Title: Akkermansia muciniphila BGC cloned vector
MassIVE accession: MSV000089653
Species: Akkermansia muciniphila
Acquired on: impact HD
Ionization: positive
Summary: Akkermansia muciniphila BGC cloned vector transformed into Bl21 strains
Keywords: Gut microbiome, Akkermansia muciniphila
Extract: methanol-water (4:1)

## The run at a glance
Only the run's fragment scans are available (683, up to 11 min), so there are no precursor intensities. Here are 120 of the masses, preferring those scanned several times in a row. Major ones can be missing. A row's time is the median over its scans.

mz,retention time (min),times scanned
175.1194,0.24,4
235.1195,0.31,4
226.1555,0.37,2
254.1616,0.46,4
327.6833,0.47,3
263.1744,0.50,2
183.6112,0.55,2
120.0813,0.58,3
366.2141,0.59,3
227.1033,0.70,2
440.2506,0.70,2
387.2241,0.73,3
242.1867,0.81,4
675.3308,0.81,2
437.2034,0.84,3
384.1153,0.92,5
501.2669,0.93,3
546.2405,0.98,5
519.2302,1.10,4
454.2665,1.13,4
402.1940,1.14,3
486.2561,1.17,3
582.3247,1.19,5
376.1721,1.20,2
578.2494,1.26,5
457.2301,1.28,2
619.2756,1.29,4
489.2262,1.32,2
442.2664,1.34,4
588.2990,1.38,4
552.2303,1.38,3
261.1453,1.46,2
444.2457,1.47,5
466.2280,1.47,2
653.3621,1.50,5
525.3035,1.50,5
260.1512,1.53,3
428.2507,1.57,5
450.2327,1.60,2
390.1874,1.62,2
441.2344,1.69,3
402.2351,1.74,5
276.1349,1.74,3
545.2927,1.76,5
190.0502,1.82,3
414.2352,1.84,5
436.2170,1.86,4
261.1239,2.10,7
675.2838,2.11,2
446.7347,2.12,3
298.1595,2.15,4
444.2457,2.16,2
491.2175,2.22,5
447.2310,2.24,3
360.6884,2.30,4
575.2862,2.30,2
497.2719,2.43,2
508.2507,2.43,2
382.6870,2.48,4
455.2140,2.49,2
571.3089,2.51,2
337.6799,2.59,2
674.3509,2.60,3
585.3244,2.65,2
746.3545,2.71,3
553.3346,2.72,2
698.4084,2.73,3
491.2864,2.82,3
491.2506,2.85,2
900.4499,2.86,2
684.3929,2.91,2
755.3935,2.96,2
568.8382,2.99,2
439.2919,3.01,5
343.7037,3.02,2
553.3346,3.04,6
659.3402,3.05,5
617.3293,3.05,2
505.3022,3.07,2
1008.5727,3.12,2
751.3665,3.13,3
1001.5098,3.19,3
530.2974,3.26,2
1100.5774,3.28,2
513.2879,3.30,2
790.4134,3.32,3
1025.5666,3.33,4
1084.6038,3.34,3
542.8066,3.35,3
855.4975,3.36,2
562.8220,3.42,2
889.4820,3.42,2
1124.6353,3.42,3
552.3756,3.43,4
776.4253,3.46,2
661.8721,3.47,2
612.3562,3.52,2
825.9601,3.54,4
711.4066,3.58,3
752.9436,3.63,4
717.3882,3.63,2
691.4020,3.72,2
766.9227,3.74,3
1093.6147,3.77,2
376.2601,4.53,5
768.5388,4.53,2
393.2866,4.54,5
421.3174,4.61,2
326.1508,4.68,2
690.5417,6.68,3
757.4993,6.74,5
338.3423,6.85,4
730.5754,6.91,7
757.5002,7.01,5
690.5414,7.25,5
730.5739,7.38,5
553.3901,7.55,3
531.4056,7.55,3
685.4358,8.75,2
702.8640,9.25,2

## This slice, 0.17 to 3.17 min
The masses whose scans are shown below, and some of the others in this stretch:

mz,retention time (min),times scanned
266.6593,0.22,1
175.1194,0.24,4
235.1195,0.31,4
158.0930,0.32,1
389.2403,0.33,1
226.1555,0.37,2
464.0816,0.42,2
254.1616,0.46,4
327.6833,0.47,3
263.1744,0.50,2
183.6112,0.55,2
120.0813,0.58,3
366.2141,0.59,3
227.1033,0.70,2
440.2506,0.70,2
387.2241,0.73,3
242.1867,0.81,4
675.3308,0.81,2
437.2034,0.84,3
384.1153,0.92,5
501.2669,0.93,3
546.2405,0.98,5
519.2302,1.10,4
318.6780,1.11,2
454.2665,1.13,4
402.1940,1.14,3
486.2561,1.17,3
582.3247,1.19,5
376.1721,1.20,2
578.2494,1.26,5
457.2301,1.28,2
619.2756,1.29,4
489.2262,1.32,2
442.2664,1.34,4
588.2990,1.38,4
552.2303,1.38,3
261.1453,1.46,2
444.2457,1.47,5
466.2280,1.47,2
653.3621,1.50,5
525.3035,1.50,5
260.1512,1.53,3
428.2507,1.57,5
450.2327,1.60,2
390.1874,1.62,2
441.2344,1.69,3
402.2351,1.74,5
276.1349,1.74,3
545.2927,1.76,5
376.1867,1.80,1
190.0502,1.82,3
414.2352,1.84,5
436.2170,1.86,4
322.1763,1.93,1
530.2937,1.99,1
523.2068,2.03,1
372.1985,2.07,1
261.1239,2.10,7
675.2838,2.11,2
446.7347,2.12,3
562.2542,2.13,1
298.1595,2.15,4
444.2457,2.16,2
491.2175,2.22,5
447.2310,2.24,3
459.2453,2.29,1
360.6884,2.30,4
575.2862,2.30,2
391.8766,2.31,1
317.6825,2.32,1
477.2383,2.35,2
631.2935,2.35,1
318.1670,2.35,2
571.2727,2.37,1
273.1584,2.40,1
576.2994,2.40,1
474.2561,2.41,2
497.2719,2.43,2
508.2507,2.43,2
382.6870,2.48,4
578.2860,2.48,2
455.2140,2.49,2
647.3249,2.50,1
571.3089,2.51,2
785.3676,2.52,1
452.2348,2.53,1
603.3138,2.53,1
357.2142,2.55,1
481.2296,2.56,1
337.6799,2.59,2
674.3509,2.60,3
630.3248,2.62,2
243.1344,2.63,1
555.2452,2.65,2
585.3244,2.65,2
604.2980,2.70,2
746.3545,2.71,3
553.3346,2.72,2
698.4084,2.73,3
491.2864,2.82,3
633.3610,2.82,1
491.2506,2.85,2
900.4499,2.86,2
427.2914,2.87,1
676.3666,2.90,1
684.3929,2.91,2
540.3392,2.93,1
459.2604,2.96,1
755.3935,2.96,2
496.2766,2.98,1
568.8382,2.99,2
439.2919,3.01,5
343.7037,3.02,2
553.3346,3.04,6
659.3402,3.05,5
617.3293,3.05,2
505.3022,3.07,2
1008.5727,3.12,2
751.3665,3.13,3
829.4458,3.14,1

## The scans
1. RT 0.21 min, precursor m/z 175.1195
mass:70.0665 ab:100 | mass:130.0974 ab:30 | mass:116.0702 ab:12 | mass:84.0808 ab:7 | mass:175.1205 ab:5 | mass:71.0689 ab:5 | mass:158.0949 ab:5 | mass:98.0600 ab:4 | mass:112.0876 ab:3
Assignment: [M+H]+ of C6H14N4O2, probably Arginine, NC(N)=NCCCC(N)C(=O)O.

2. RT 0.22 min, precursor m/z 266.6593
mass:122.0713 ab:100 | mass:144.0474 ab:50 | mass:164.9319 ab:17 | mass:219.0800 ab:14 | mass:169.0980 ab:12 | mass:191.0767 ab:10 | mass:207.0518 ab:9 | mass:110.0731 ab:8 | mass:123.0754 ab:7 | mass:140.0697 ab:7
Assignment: Unknown.

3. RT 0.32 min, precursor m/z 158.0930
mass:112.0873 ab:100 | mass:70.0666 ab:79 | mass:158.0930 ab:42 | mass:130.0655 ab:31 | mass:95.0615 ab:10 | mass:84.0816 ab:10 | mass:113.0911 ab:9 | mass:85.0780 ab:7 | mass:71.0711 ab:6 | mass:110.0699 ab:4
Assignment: Appears at about the same time as scan 1, and together they fit one molecule, C6H14N4O2, as [M+H]+ there and [M+H-NH3]+ here. So this ion is probably C6H12N3O2+.

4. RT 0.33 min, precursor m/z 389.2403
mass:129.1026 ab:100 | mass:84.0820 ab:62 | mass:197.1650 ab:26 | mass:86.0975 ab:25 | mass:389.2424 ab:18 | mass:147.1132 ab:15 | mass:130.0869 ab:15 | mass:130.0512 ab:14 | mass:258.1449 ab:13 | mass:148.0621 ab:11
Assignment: [M+H]+ of C17H32N4O6; a weak lead is glutamylleucyllysine, CC(C)CC(NC(=O)C(N)CCC(=O)O)C(=O)NC(CCCCN)C(=O)O or something close to it. Likely class: Polypeptides.
Candidates for C17H32N4O6 [M+H]+, with the chance of each:
- glutamylleucyllysine, CC(C)CC(NC(=O)C(N)CCC(=O)O)C(=O)NC(CCCCN)C(=O)O 0.20
- leucylglutamyllysine, CC(C)CC(N)C(=O)NC(CCC(=O)O)C(=O)NC(CCCCN)C(=O)O 0.09
- glutamylisoleucyllysine, CCC(C)C(NC(=O)C(N)CCC(=O)O)C(=O)NC(CCCCN)C(=O)O 0.06
- IEK, CCC(C)C(N)C(=O)NC(CCC(=O)O)C(=O)NC(CCCCN)C(=O)O 0.04
- other 0.61
Peak assignments:
- 84.0820: C5H10N+
- 86.0975: C5H12N+
- 129.1026: C6H13N2O+
- 130.0512: C5H8NO3+
- 130.0869: C6H12NO2+
- 147.1132: C6H15N2O2+
- 197.1650: C11H21N2O+ (loss of C6H12N2O5)
- 258.1449: C11H20N3O4+ (loss of C6H13NO2)
- 389.2424: C17H33N4O6+ (precursor)

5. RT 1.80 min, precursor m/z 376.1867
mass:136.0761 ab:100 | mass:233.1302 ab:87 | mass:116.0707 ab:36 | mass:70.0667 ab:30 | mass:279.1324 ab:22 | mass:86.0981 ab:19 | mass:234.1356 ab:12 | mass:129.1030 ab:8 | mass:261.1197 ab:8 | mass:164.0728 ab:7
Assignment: [M+H]+ of C19H25N3O5; a weak lead is Pro-Tyr-Pro, O=C(NC(Cc1ccc(O)cc1)C(=O)N1CCCC1C(=O)O)C1CCCN1 or something close to it.
Peak assignments:
- 116.0707: C5H10NO2+
- 129.1030: C6H13N2O+
- 136.0761: C8H10NO+
- 233.1302: C13H17N2O2+ (loss of C6H9NO3)

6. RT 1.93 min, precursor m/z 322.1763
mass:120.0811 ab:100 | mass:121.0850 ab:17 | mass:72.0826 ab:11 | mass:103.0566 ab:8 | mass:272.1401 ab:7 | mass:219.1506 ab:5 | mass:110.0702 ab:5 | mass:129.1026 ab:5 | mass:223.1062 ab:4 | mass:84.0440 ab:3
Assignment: [M+H]+ of C16H23N3O4; probably Val-Phe-Gly, CC(C)C(N)C(=O)NC(Cc1ccccc1)C(=O)NCC(=O)O or a near isomer. Likely class: Polypeptides.
Peak assignments:
- 120.0811: C8H10N+
- 129.1026: C6H13N2O+ (loss of C10H11NO3)
- 219.1506: C13H19N2O+ (loss of C3H5NO3)
- 272.1401: C15H18N3O2+

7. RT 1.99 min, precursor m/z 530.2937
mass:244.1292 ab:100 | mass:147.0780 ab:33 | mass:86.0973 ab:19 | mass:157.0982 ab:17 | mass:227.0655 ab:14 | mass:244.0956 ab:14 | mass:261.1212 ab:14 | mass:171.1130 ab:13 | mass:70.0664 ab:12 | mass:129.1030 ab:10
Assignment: Ion C22H40N7O8+, likely [M+H]+ of C22H39N7O8; structure open. A better scan would help confirm this.
Candidates for C22H39N7O8 [M+H]+, with the chance of each:
- CCC(C)C(N)C(=O)NCC(=O)NC(C(=O)NC(CC(N)=O)C(=O)NC(CCC(N)=O)C(=O)O)C(C)C 0.11
- other 0.89
Peak assignments:
- 70.0664: C4H8N+
- 86.0973: C5H12N+
- 129.1030: C6H13N2O+
- 157.0982: C7H13N2O2+
- 171.1130: C8H15N2O2+
- 244.0956: C10H10N7O+
- 244.1292: C10H18N3O4+
- 261.1212: C9H17N4O5+

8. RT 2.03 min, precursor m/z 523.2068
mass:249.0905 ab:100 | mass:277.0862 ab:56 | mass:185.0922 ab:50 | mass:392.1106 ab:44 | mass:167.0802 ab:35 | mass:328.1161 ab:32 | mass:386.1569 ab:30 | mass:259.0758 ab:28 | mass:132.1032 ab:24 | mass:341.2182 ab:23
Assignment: Fragments with one fitting formula: 132.1032 C6H14NO2+.

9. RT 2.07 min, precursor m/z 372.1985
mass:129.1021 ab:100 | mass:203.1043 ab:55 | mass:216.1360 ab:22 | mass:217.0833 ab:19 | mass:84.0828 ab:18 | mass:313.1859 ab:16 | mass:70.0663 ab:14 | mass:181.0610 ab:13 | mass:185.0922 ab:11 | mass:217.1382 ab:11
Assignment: Unassigned.

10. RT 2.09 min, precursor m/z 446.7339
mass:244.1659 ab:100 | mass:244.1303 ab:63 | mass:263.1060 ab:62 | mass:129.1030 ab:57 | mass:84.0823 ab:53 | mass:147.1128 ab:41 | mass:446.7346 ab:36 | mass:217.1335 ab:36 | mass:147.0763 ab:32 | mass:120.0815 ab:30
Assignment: Fragments with one fitting formula: 147.1128 C6H15N2O2+, 147.0763 C5H11N2O3+, 129.1030 C6H13N2O+, 120.0815 C8H10N+. Commonly read as 120.0815 (phenylalanine immonium), though other structures fit.

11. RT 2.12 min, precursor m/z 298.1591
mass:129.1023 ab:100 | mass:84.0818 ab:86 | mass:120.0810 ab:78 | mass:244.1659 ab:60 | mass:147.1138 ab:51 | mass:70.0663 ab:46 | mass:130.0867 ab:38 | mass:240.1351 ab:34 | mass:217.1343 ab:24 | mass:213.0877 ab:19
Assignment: Fragments with one fitting formula: 120.0810 C8H10N+, 84.0818 C5H10N+. Commonly read as 120.0810 (phenylalanine immonium), 84.0818 (lysine or pipecolate immonium), though other structures fit. Ranked ion formulas (unconfirmed): C14H24N3O2S+ 0.26.

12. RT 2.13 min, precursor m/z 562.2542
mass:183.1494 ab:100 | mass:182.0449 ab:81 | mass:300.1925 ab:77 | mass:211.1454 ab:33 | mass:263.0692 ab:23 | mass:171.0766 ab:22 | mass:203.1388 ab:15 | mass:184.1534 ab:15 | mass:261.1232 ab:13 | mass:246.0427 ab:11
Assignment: Tentative composition C23H40N5O9S+.
Peak assignments:
- 171.0766: C7H11N2O3+
- 182.0449: C8H8NO4+
- 183.1494: C10H19N2O+
- 211.1454: C11H19N2O2+
- 300.1925: C14H26N3O4+

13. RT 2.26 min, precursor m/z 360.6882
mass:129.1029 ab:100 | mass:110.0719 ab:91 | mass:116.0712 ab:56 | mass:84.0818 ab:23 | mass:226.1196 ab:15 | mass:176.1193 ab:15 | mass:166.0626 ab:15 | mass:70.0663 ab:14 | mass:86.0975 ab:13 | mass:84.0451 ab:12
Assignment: Fragments with one fitting formula: 129.1029 C6H13N2O+, 116.0712 C5H10NO2+, 86.0975 C5H12N+, 84.0818 C5H10N+, 84.0451 C4H6NO+. Commonly read as 84.0818 (lysine or pipecolate immonium), though other structures fit.

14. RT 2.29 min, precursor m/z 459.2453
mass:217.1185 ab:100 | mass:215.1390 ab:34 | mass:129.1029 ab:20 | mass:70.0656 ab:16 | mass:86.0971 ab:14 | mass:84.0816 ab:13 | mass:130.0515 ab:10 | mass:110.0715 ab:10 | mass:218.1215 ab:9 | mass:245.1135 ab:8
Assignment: Ion C20H35N4O8+, likely [M+H]+ of C20H34N4O8; structure open.
Peak assignments:
- 70.0656: C4H8N+
- 84.0816: C5H10N+
- 86.0971: C5H12N+
- 110.0715: C5H8N3+
- 129.1029: C6H13N2O+
- 215.1390: C10H19N2O3+
- 217.1185: C9H17N2O4+
- 245.1135: C10H17N2O5+

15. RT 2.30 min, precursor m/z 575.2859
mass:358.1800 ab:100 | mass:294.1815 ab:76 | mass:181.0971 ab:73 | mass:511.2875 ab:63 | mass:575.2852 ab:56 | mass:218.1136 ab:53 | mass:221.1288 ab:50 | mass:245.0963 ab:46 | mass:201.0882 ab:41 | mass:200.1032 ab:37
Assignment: Ion C27H39N6O8+, likely [M+H]+ of C27H38N6O8; structure open. A better scan would help confirm this.
Candidates for C27H38N6O8 [M+H]+, with the chance of each:
- NC(=O)CCC(NC(=O)C1CCCN1C(=O)C1CCCN1C(=O)C(N)Cc1ccccc1)C(=O)NC(CO)C(=O)O 0.40
- other 0.60
Peak assignments:
- 181.0971: C9H13N2O2+
- 200.1032: C8H14N3O3+
- 218.1136: C8H16N3O4+
- 221.1288: C12H17N2O2+
- 245.0963: C18H13O+
- 294.1815: C15H24N3O3+
- 358.1800: C24H24NO2+
- 575.2852: C27H39N6O8+ (precursor)

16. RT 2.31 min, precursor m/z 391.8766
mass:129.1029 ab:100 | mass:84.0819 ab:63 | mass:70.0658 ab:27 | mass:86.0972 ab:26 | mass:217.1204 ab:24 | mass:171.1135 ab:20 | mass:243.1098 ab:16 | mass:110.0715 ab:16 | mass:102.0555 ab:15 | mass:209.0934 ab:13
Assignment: Fragments with one fitting formula: 171.1135 C8H15N2O2+, 129.1029 C6H13N2O+, 110.0715 C5H8N3+, 102.0555 C4H8NO2+, 86.0972 C5H12N+, 84.0819 C5H10N+, 70.0658 C4H8N+. Commonly read as 110.0715 (histidine immonium), 86.0972 (leucine or isoleucine immonium), 84.0819 (lysine or pipecolate immonium), though other structures fit.

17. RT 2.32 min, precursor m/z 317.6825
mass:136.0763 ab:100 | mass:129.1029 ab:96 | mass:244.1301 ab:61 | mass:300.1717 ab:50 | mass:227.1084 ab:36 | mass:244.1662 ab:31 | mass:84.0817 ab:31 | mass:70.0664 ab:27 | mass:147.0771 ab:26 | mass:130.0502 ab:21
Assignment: Fragments with one fitting formula: 84.0817 C5H10N+. Commonly read as 84.0817 (lysine or pipecolate immonium), though other structures fit.

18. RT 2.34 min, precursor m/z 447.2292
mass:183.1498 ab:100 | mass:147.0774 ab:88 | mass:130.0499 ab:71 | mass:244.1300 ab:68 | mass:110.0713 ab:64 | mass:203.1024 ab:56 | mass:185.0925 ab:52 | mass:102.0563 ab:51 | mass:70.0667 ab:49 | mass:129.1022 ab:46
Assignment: Fragments with one fitting formula: 130.0499 C5H8NO3+, 110.0713 C5H8N3+. Commonly read as 110.0713 (histidine immonium), though other structures fit.

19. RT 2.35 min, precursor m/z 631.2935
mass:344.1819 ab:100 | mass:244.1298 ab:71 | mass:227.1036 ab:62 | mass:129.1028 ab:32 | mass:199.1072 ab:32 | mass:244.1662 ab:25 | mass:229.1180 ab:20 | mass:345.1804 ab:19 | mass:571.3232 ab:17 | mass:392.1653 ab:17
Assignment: Ion C26H43N6O12+, likely [M+H]+ of C26H42N6O12; structure open.
Peak assignments:
- 129.1028: C6H13N2O+
- 199.1072: C7H13N5O2+•
- 227.1036: C10H15N2O4+
- 244.1298: C10H18N3O4+
- 244.1662: C11H22N3O3+
- 344.1819: C15H26N3O6+

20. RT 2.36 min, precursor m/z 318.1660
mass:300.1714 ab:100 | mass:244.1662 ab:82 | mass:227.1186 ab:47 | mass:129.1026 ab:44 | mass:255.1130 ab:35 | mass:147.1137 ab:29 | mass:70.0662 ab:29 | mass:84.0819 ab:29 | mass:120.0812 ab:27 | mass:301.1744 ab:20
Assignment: Ion C13H24N3O6+, likely [M+H]+ of C13H23N3O6; structure open. A better scan would help confirm this.
Peak assignments:
- 70.0662: C4H8N+
- 84.0819: C5H10N+
- 120.0812: C8H10N+ (loss of C5H14N2O6)
- 129.1026: C6H13N2O+ (loss of C7H11NO5)
- 147.1137: C6H15N2O2+ (loss of C7H9NO4)
- 244.1662: C11H22N3O3+ (loss of C2H2O3)

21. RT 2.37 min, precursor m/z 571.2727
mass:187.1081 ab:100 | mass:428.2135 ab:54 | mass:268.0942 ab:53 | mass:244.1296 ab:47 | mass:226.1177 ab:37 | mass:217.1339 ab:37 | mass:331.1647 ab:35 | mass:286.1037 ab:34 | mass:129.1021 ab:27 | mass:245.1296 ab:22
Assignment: No annotation.

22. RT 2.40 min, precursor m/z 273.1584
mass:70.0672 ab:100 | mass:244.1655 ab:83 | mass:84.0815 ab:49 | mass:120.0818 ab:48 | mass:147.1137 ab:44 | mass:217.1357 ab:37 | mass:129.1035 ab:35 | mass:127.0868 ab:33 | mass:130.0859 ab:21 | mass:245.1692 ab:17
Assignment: Fragments with one fitting formula: 129.1035 C6H13N2O+, 120.0818 C8H10N+, 84.0815 C5H10N+. Commonly read as 120.0818 (phenylalanine immonium), 84.0815 (lysine or pipecolate immonium), though other structures fit.

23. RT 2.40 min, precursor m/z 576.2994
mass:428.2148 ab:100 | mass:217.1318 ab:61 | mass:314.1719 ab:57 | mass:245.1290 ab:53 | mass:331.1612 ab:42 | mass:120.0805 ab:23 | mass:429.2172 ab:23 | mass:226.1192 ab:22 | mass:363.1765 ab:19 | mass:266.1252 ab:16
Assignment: Fragments with one fitting formula: 120.0805 C8H10N+. Commonly read as 120.0805 (phenylalanine immonium), though other structures fit.

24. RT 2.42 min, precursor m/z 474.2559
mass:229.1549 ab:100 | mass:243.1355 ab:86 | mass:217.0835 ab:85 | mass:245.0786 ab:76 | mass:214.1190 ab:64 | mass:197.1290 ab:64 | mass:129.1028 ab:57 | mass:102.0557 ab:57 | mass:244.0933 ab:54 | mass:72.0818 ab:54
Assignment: Fragments with one fitting formula: 129.1028 C6H13N2O+, 102.0557 C4H8NO2+, 72.0818 C4H10N+.

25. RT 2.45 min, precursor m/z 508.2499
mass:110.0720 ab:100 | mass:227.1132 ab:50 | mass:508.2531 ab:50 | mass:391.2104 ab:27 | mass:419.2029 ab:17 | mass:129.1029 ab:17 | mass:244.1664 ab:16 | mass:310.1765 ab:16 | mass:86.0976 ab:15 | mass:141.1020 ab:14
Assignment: Ion C22H34N7O7+, likely [M+H]+ of C22H33N7O7; structure open. A better scan would help confirm this.
Candidates for C22H33N7O7 [M+H]+, with the chance of each:
- CC(C)CC(NC(=O)CNC(=O)C1CCC(=O)N1)C(=O)NC(Cc1cnc[nH]1)C(=O)NC(C)C(=O)O (in silico) 0.09
- CCC(C)C(NC(=O)CNC(=O)C1CCC(=O)N1)C(=O)NC(Cc1cnc[nH]1)C(=O)NC(C)C(=O)O (in silico) 0.05
- other 0.86
Peak assignments:
- 86.0976: C5H12N+
- 110.0720: C5H8N3+
- 129.1029: C6H13N2O+
- 141.1020: C7H13N2O+
- 227.1132: C8H19O7+
- 244.1664: C11H22N3O3+
- 310.1765: C15H24N3O4+ (loss of C7H10N4O3)
- 391.2104: C18H27N6O4+ (loss of C4H7NO3)
- 508.2531: C22H34N7O7+ (precursor)

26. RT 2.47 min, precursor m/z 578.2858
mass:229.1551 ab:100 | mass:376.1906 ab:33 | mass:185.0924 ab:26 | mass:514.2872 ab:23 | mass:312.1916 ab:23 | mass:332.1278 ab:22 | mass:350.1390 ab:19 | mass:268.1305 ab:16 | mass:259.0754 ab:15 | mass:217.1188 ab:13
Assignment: Ion C24H44N5O9S+, likely [M+H]+ of C24H43N5O9S; structure open.
Peak assignments:
- 185.0924: C8H13N2O3+
- 217.1188: C9H17N2O4+
- 229.1551: C11H21N2O3+
- 268.1305: C12H18N3O4+
- 332.1278: C13H22N3O5S+
- 350.1390: C13H24N3O6S+
- 376.1906: C16H30N3O5S+
- 514.2872: C23H40N5O8+ (loss of CH4OS)

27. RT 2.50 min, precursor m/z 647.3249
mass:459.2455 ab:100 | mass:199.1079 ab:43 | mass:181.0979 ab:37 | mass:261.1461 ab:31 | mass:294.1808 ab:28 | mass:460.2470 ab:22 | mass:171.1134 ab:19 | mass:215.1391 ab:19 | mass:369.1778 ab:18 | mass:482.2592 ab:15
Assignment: Ion C27H47N6O12+, likely [M+H]+ of C27H46N6O12; structure open. Likely class: Polypeptides.
Peak assignments:
- 171.1134: C8H15N2O2+
- 181.0979: C9H13N2O2+
- 199.1079: C9H15N2O3+
- 215.1391: C10H19N2O3+

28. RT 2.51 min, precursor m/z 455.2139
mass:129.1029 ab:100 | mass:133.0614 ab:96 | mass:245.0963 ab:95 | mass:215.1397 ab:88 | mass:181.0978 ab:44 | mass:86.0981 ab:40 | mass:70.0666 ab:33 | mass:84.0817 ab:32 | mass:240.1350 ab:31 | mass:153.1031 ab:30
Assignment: Ion C20H31N4O8+, likely [M+H]+ of C20H30N4O8; structure open. A better scan would help confirm this.
Candidates for C20H30N4O8 [M+H]+, with the chance of each:
- CC(C)C(NC(=O)C1CCCN1C(=O)C(CCC(=O)O)NC(=O)C1CCC(=O)N1)C(=O)O (in silico) 0.13
- other 0.87
Peak assignments:
- 84.0817: C5H10N+
- 129.1029: C6H13N2O+
- 133.0614: C4H9N2O3+
- 153.1031: C8H13N2O+
- 181.0978: C9H13N2O2+
- 215.1397: C10H19N2O3+
- 240.1350: C11H18N3O3+
- 245.0963: C18H13O+

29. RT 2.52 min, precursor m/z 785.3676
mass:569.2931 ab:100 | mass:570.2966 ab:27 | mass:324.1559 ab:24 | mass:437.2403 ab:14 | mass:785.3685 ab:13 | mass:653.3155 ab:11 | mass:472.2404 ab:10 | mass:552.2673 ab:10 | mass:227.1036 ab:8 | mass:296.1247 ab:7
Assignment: Tentative composition C33H53N8O14+.
Peak assignments:
- 227.1036: C10H15N2O4+
- 296.1247: C13H18N3O5+
- 324.1559: C15H22N3O5+
- 785.3685: C33H53N8O14+ (precursor)

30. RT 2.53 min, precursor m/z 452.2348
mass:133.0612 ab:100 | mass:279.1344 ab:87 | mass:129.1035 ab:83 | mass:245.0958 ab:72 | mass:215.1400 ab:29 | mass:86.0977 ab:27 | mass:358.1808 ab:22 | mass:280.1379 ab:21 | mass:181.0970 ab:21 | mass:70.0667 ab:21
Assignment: Fragments with one fitting formula: 129.1035 C6H13N2O+.

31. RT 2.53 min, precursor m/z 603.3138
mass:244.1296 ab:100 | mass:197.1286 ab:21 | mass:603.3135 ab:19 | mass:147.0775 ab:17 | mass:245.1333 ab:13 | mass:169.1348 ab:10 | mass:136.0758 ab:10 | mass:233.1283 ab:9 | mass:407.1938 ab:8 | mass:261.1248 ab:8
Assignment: [M+H]+ of C29H42N6O8; probably CC(C)C(N)C(=O)N1CCCC1C(=O)NC(Cc1ccc(O)cc1)C(=O)N1CCCC1C(=O)NC(CCC(N)=O)C(=O)O or a near isomer. Likely class: Polypeptides.
Peak assignments:
- 136.0758: C8H10NO+
- 147.0775: C5H11N2O3+
- 169.1348: C9H17N2O+
- 197.1286: C10H17N2O2+
- 244.1296: C10H18N3O4+
- 261.1248: C14H17N2O3+
- 407.1938: C19H27N4O6+ (loss of C10H16N2O2)
- 603.3135: C29H43N6O8+ (precursor)

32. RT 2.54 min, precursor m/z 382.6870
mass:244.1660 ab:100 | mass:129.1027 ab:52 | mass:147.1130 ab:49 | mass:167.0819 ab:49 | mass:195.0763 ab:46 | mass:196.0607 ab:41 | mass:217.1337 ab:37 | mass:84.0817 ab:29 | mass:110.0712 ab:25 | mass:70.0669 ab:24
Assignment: Fragments with one fitting formula: 147.1130 C6H15N2O2+, 129.1027 C6H13N2O+, 110.0712 C5H8N3+, 84.0817 C5H10N+. Commonly read as 110.0712 (histidine immonium), 84.0817 (lysine or pipecolate immonium), though other structures fit.

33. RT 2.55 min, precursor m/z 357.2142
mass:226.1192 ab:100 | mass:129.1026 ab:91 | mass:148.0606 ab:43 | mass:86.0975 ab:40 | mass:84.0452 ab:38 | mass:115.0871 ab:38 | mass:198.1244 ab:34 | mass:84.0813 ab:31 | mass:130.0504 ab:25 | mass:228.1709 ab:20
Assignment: Ion C16H29N4O5+, likely [M+H]+ of C16H28N4O5; structure open.
Candidates for C16H28N4O5 [M+H]+, with the chance of each:
- Pro-Gln-Ile, CCC(C)C(NC(=O)C(CCC(N)=O)NC(=O)C1CCCN1)C(=O)O 0.16
- other 0.84
Peak assignments:
- 84.0452: C4H6NO+
- 84.0813: C5H10N+
- 86.0975: C5H12N+
- 115.0871: C5H11N2O+
- 129.1026: C6H13N2O+
- 130.0504: C5H8NO3+
- 148.0606: C5H10NO4+
- 198.1244: C9H16N3O2+ (loss of C7H13NO3)
- 226.1192: C10H16N3O3+ (loss of C6H13NO2)
- 228.1709: C11H22N3O2+ (loss of C5H7NO3)

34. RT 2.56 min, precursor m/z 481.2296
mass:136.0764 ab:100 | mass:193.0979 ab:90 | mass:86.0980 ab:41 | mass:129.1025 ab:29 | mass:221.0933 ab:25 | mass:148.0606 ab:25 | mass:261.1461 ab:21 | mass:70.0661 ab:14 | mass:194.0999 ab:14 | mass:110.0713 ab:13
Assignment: Ion C22H33N4O8+, likely [M+H]+ of C22H32N4O8; structure open. Likely class: Polypeptides.
Candidates for C22H32N4O8 [M+H]+, with the chance of each:
- CC(C)CC(NC(=O)C(Cc1ccc(O)cc1)NC(=O)CN)C(=O)NC(CCC(=O)O)C(=O)O (in silico) 0.17
- other 0.83
Peak assignments:
- 70.0661: C4H8N+
- 110.0713: C5H8N3+
- 129.1025: C6H13N2O+
- 136.0764: C8H10NO+
- 148.0606: C5H10NO4+
- 193.0979: C10H13N2O2+
- 221.0933: C11H13N2O3+
- 261.1461: C11H21N2O5+

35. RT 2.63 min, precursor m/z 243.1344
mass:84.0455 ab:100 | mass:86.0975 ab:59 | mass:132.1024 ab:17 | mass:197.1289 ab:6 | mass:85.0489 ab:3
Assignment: Ion formula C11H19N2O4+; adduct and structure open. Likely class: Carboxylic acids and derivatives.
Peak assignments:
- 84.0455: C4H6NO+ (loss of C7H13NO3)
- 86.0975: C5H12N+ (loss of C6H7NO4)
- 132.1024: C6H14NO2+ (loss of C5H5NO2)
- 197.1289: C10H17N2O2+ (loss of CH2O2)

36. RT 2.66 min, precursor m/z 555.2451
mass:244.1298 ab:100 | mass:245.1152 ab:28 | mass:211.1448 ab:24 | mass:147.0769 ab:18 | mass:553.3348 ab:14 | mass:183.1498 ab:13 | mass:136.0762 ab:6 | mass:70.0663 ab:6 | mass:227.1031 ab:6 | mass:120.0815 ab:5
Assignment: Ion C28H35N4O8+, likely [M+H]+ of C28H34N4O8; structure open. Likely class: Polypeptides.
Candidates for C28H34N4O8 [M+H]+, with the chance of each:
- NC(Cc1ccccc1)C(=O)NC(Cc1ccc(O)cc1)C(=O)N1CCCC1C(=O)NC(CCC(=O)O)C(=O)O (in silico) 0.21
- other 0.79
Peak assignments:
- 70.0663: C4H8N+
- 120.0815: C8H10N+
- 136.0762: C8H10NO+
- 147.0769: C5H11N2O3+
- 183.1498: C10H19N2O+
- 211.1448: C11H19N2O2+
- 227.1031: C10H15N2O4+
- 244.1298: C10H18N3O4+
- 245.1152: C10H17N2O5+

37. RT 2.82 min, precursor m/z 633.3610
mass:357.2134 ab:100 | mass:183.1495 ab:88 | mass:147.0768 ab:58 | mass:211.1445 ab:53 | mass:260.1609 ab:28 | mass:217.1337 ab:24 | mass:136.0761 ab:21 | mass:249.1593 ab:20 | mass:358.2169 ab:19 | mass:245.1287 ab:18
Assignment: Ion C31H49N6O8+, likely [M+H]+ of C31H48N6O8; structure open. Likely class: Polypeptides.
Peak assignments:
- 136.0761: C8H10NO+
- 147.0768: C5H11N2O3+
- 183.1495: C10H19N2O+
- 211.1445: C11H19N2O2+
- 217.1337: C13H17N2O+
- 245.1287: C14H17N2O2+
- 260.1609: C11H22N3O4+
- 357.2134: C16H29N4O5+

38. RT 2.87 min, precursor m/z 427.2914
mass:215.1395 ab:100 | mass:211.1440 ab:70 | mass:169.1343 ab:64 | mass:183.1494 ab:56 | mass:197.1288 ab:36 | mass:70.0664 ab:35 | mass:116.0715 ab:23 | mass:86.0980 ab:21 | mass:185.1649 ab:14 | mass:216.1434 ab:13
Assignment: Ion C21H39N4O5+, likely [M+H]+ of C21H38N4O5; structure open. Likely class: Polypeptides.
Candidates for C21H38N4O5 [M+H]+, with the chance of each:
- CC(C)CC(NC(=O)C(N)C(C)C)C(=O)N1CCCC1C(=O)NC(C(=O)O)C(C)C 0.23
- CCC(C)C(NC(=O)C(N)C(C)C)C(=O)N1CCCC1C(=O)NC(C(=O)O)C(C)C (in silico) 0.09
- other 0.68
Peak assignments:
- 70.0664: C4H8N+
- 116.0715: C5H10NO2+
- 169.1343: C9H17N2O+
- 183.1494: C10H19N2O+
- 185.1649: C10H21N2O+
- 197.1288: C10H17N2O2+
- 211.1440: C11H19N2O2+
- 215.1395: C10H19N2O3+

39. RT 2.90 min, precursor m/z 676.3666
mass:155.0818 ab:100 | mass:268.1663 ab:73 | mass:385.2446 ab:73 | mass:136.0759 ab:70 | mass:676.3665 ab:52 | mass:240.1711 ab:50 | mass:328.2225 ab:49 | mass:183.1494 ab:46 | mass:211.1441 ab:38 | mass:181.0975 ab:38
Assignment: Ion C32H50N7O9+, likely [M+H]+ of C32H49N7O9; structure open.
Peak assignments:
- 136.0759: C8H10NO+
- 155.0818: C7H11N2O2+
- 181.0975: C9H13N2O2+
- 183.1494: C10H19N2O+
- 211.1441: C11H19N2O2+
- 240.1711: C12H22N3O2+
- 268.1663: C13H22N3O3+
- 328.2225: C14H28N6O3+•

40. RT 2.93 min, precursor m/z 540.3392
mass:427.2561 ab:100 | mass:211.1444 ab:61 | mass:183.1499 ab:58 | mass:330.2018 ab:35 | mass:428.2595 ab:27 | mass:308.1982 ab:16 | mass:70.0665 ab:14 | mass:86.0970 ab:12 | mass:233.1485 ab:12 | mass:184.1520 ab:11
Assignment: Ion C26H46N5O7+, likely [M+H]+ of C26H45N5O7; structure open. Likely class: Polypeptides.
Candidates for C26H45N5O7 [M+H]+, with the chance of each:
- CCC(C)C(N)C(=O)N1CCCC1C(=O)N1CCCC1C(=O)NC(CC(C)C)C(=O)NC(C(=O)O)C(C)O 0.46
- CCC(C)C(N)C(=O)N1CCCC1C(=O)N1CCCC1C(=O)NC(C(=O)NC(C(=O)O)C(C)O)C(C)CC (in silico) 0.04
- CC(C)CC(N)C(=O)N1CCCC1C(=O)N1CCCC1C(=O)NC(CC(C)C)C(=O)NC(C(=O)O)C(C)O (in silico) 0.03
- other 0.47
Peak assignments:
- 86.0970: C5H12N+
- 183.1499: C10H19N2O+
- 211.1444: C11H19N2O2+
- 308.1982: C16H26N3O3+
- 427.2561: C20H35N4O6+ (loss of C6H11NO)

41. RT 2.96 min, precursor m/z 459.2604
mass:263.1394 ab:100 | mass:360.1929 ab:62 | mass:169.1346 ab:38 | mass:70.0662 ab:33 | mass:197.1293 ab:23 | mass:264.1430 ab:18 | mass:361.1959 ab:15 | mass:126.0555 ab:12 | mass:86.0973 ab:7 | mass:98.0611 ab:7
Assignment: Ion C24H35N4O5+, likely [M+H]+ of C24H34N4O5; structure open. Likely class: Polypeptides.
Candidates for C24H34N4O5 [M+H]+, with the chance of each:
- CC(C)C(N)C(=O)N1CCCC1C(=O)N1CCCC1C(=O)NC(Cc1ccccc1)C(=O)O (in silico) 0.22
- other 0.78
Peak assignments:
- 70.0662: C4H8N+
- 86.0973: C5H12N+
- 98.0611: C5H8NO+
- 126.0555: C6H8NO2+
- 169.1346: C9H17N2O+
- 197.1293: C10H17N2O2+
- 263.1394: C14H19N2O3+ (loss of C10H16N2O2)
- 360.1929: C19H26N3O4+ (loss of C5H9NO)

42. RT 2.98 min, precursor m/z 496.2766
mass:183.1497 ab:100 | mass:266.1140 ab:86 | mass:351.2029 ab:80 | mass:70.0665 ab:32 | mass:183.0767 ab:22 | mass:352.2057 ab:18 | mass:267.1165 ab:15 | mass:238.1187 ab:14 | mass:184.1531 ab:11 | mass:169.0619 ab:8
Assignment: Ion C23H38N5O7+, likely [M+H]+ of C23H37N5O7; structure open. Likely class: Polypeptides.
Candidates for C23H37N5O7 [M+H]+, with the chance of each:
- CCC(C)C(NC(=O)C1CCCN1C(=O)CNC(=O)C1CCC(=O)N1)C(=O)NC(C(=O)O)C(C)C (in silico) 0.15
- CC(C)CC(NC(=O)C1CCCN1C(=O)CNC(=O)C1CCC(=O)N1)C(=O)NC(C(=O)O)C(C)C (in silico) 0.04
- other 0.81
Peak assignments:
- 169.0619: C7H9N2O3+
- 183.0767: C8H11N2O3+
- 183.1497: C10H19N2O+
- 238.1187: C11H16N3O3+
- 266.1140: C12H16N3O4+
- 351.2029: C17H27N4O4+ (loss of C6H11NO3)

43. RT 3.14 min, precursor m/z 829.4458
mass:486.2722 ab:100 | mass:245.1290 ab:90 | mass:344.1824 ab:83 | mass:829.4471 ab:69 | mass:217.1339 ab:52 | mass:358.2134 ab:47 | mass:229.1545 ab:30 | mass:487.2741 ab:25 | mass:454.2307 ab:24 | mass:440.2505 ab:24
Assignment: Ion C40H61N8O11+, likely [M+H]+ of C40H60N8O11; structure open. Likely class: Polypeptides.
Peak assignments:
- 217.1339: C13H17N2O+
- 245.1290: C14H17N2O2+
- 344.1824: C15H26N3O6+
- 358.2134: C20H28N3O3+
- 829.4471: C40H61N8O11+ (precursor)

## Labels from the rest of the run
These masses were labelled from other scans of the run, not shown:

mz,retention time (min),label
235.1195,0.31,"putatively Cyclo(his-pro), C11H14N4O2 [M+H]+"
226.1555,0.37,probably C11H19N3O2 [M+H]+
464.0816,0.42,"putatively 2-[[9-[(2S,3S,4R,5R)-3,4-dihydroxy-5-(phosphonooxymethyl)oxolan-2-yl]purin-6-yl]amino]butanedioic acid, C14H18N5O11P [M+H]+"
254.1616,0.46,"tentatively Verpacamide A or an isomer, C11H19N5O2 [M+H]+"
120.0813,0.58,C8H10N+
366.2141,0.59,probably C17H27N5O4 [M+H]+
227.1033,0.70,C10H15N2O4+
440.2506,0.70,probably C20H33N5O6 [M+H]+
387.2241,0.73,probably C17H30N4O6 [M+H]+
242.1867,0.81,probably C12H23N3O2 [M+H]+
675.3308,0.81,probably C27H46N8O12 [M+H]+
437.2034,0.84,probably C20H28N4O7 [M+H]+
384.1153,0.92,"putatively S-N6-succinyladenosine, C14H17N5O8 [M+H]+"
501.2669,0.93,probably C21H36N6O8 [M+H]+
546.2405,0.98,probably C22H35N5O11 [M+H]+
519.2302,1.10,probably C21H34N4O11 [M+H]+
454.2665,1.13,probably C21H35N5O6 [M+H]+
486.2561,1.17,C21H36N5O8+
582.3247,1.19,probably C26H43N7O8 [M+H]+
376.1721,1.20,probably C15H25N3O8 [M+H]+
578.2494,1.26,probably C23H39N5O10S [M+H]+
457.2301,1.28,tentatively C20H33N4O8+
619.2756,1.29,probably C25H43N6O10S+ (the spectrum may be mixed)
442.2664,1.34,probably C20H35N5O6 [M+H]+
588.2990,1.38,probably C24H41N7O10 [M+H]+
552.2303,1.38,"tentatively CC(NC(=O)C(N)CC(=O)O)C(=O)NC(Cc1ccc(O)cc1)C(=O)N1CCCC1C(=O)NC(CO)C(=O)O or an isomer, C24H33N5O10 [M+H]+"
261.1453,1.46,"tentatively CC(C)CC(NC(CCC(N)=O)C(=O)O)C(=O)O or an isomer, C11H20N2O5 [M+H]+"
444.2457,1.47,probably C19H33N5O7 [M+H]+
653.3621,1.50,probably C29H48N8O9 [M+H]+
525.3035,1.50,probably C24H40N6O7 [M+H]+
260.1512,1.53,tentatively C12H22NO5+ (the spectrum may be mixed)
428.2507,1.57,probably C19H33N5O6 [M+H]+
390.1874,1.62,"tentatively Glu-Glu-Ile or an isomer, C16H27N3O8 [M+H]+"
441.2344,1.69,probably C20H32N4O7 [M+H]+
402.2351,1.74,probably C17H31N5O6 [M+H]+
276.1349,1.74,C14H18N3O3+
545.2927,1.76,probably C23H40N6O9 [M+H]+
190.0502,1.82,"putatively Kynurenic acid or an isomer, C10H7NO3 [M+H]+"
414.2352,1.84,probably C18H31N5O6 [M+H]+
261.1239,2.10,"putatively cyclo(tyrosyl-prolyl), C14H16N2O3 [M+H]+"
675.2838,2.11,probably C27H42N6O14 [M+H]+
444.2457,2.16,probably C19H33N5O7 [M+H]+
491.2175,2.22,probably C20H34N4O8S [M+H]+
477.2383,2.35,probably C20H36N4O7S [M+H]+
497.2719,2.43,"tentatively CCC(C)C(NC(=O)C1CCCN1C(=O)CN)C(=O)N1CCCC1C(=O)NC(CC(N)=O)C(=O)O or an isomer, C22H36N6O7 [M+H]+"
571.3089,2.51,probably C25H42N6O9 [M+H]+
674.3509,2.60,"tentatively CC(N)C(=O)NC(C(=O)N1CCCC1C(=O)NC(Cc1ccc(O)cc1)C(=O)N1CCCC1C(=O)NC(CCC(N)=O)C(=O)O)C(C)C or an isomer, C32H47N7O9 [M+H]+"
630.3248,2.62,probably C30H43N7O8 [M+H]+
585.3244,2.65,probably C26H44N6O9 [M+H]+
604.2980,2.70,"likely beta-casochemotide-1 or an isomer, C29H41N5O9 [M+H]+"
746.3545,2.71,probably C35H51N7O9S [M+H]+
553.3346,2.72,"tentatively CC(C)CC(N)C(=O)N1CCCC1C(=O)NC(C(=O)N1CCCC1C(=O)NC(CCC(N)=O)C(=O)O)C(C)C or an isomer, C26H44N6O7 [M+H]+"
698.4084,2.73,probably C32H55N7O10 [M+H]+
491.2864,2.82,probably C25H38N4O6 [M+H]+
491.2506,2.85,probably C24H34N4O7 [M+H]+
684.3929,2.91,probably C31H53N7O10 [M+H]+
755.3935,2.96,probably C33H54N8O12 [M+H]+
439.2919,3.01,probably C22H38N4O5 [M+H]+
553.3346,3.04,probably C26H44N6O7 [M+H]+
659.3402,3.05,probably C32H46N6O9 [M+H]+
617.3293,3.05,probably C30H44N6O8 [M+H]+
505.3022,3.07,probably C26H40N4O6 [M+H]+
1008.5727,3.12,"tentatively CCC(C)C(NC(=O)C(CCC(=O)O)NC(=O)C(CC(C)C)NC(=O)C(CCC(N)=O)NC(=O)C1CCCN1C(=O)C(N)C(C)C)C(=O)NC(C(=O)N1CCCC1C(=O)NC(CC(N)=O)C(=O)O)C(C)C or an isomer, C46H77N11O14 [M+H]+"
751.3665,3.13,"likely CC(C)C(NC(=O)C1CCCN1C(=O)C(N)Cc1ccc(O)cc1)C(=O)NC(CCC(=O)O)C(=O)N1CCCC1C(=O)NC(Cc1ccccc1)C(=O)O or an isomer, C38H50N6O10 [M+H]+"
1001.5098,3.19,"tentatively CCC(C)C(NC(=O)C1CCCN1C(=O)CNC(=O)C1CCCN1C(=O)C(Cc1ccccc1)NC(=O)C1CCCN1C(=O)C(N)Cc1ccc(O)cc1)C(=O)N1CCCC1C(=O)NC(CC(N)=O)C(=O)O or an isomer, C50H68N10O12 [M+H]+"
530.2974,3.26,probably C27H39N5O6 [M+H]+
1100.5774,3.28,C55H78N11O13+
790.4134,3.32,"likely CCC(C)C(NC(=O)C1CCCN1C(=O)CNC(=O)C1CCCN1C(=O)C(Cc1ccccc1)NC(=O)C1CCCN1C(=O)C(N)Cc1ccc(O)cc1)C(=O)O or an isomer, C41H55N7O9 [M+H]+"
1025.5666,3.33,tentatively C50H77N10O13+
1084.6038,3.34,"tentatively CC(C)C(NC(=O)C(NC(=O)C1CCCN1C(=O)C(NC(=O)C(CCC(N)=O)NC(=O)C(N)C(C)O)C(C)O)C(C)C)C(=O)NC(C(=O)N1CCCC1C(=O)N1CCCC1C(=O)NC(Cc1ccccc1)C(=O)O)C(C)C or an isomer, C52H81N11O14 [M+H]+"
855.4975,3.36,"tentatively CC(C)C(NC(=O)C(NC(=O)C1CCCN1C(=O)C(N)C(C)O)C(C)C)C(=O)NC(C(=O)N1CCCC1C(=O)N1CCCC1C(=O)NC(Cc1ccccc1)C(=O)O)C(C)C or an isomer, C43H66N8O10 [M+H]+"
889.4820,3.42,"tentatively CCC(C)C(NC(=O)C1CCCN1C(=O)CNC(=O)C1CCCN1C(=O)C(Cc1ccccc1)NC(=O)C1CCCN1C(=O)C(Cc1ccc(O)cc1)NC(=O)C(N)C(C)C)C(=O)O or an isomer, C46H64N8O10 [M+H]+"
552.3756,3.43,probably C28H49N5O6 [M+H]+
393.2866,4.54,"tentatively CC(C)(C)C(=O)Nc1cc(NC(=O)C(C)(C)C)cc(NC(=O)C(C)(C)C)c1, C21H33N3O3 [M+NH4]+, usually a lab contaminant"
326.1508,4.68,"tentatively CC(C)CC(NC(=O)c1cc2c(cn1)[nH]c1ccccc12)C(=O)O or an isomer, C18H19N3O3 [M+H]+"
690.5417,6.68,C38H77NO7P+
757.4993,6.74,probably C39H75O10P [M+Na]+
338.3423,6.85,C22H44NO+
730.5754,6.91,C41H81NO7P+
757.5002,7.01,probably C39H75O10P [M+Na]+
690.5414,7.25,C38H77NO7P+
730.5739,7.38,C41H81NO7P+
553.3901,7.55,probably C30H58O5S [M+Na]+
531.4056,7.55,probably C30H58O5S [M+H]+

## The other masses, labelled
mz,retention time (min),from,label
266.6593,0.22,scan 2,not assigned
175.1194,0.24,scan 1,"likely Arginine, C6H14N4O2 [M+H]+"
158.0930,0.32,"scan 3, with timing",probably [M+H-NH3]+ of the molecule that gives 175.1194 (likely Arginine)
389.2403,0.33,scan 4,"tentatively glutamylleucyllysine or an isomer, C17H32N4O6 [M+H]+"
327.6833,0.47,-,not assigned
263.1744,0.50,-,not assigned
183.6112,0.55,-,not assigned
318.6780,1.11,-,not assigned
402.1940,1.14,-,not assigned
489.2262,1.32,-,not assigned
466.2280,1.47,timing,probably [M+Na]+ of the molecule that gives 444.2457 (C19H33N5O7)
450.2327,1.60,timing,probably [M+Na]+ of the molecule that gives 428.2507 (C19H33N5O6)
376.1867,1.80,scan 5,"tentatively Pro-Tyr-Pro or an isomer, C19H25N3O5 [M+H]+"
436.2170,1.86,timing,probably [M+Na]+ of the molecule that gives 414.2352 (C18H31N5O6)
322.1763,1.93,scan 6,"likely Val-Phe-Gly or an isomer, C16H23N3O4 [M+H]+"
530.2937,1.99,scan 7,probably C22H39N7O8 [M+H]+
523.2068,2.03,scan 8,not assigned
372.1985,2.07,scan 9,not assigned
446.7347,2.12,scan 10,not assigned
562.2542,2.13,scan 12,tentatively C23H40N5O9S+
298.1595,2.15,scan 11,not assigned
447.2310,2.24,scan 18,not assigned
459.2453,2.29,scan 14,probably C20H34N4O8 [M+H]+
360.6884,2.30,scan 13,not assigned
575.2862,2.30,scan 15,probably C27H38N6O8 [M+H]+
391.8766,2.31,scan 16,not assigned
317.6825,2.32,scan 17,not assigned
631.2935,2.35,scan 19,probably C26H42N6O12 [M+H]+
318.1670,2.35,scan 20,probably C13H23N3O6 [M+H]+
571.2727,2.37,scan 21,not assigned
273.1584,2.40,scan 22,not assigned
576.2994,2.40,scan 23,not assigned
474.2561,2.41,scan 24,not assigned
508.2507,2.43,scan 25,probably C22H33N7O7 [M+H]+
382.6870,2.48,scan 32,not assigned
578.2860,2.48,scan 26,probably C24H43N5O9S [M+H]+
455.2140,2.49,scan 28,probably C20H30N4O8 [M+H]+
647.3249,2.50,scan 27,probably C27H46N6O12 [M+H]+
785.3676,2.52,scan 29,tentatively C33H53N8O14+
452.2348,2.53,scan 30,not assigned
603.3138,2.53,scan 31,"likely CC(C)C(N)C(=O)N1CCCC1C(=O)NC(Cc1ccc(O)cc1)C(=O)N1CCCC1C(=O)NC(CCC(N)=O)C(=O)O or an isomer, C29H42N6O8 [M+H]+"
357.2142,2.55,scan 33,probably C16H28N4O5 [M+H]+
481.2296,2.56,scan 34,probably C22H32N4O8 [M+H]+
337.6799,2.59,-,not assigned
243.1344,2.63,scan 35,C11H19N2O4+
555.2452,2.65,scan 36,probably C28H34N4O8 [M+H]+
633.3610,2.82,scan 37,probably C31H48N6O8 [M+H]+
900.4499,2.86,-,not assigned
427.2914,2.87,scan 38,probably C21H38N4O5 [M+H]+
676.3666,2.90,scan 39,probably C32H49N7O9 [M+H]+
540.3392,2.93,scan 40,probably C26H45N5O7 [M+H]+
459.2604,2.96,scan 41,probably C24H34N4O5 [M+H]+
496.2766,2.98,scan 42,probably C23H37N5O7 [M+H]+
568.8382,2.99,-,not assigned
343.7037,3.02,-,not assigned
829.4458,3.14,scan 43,probably C40H60N8O11 [M+H]+
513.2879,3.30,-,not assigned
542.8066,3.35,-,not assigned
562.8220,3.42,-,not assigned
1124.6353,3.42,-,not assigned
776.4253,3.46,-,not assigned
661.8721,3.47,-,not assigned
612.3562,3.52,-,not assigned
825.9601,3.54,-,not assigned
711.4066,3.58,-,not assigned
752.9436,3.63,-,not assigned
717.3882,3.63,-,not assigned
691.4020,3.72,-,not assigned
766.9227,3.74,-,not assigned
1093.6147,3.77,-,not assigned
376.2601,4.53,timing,"probably [M+H]+ of the molecule that gives 393.2866 (C21H33N3O3), usually a lab contaminant"
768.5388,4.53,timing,"probably [2M+NH4]+ of the molecule that gives 393.2866 (C21H33N3O3), usually a lab contaminant"
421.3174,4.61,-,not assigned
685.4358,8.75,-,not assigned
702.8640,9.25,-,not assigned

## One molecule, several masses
- At 0.24 min, 2 masses probably come from one molecule, likely Arginine (C6H14N4O2): 175.1194 [M+H]+ and 158.0930 [M+H-NH3]+.
- At 1.47 min, 2 masses probably come from one molecule, C19H33N5O7: 444.2457 [M+H]+ and 466.2280 [M+Na]+.
- At 1.57 min, 2 masses probably come from one molecule, C19H33N5O6: 428.2507 [M+H]+ and 450.2327 [M+Na]+.
- At 1.84 min, 2 masses probably come from one molecule, C18H31N5O6: 414.2352 [M+H]+ and 436.2170 [M+Na]+.
- At 4.54 min, 3 masses probably come from one molecule, tentatively CC(C)(C)C(=O)Nc1cc(NC(=O)C(C)(C)C)cc(NC(=O)C(C)(C)C)c1 (C21H33N3O3), usually a lab contaminant: 393.2866 [M+NH4]+, 376.2601 [M+H]+ and 768.5388 [2M+NH4]+.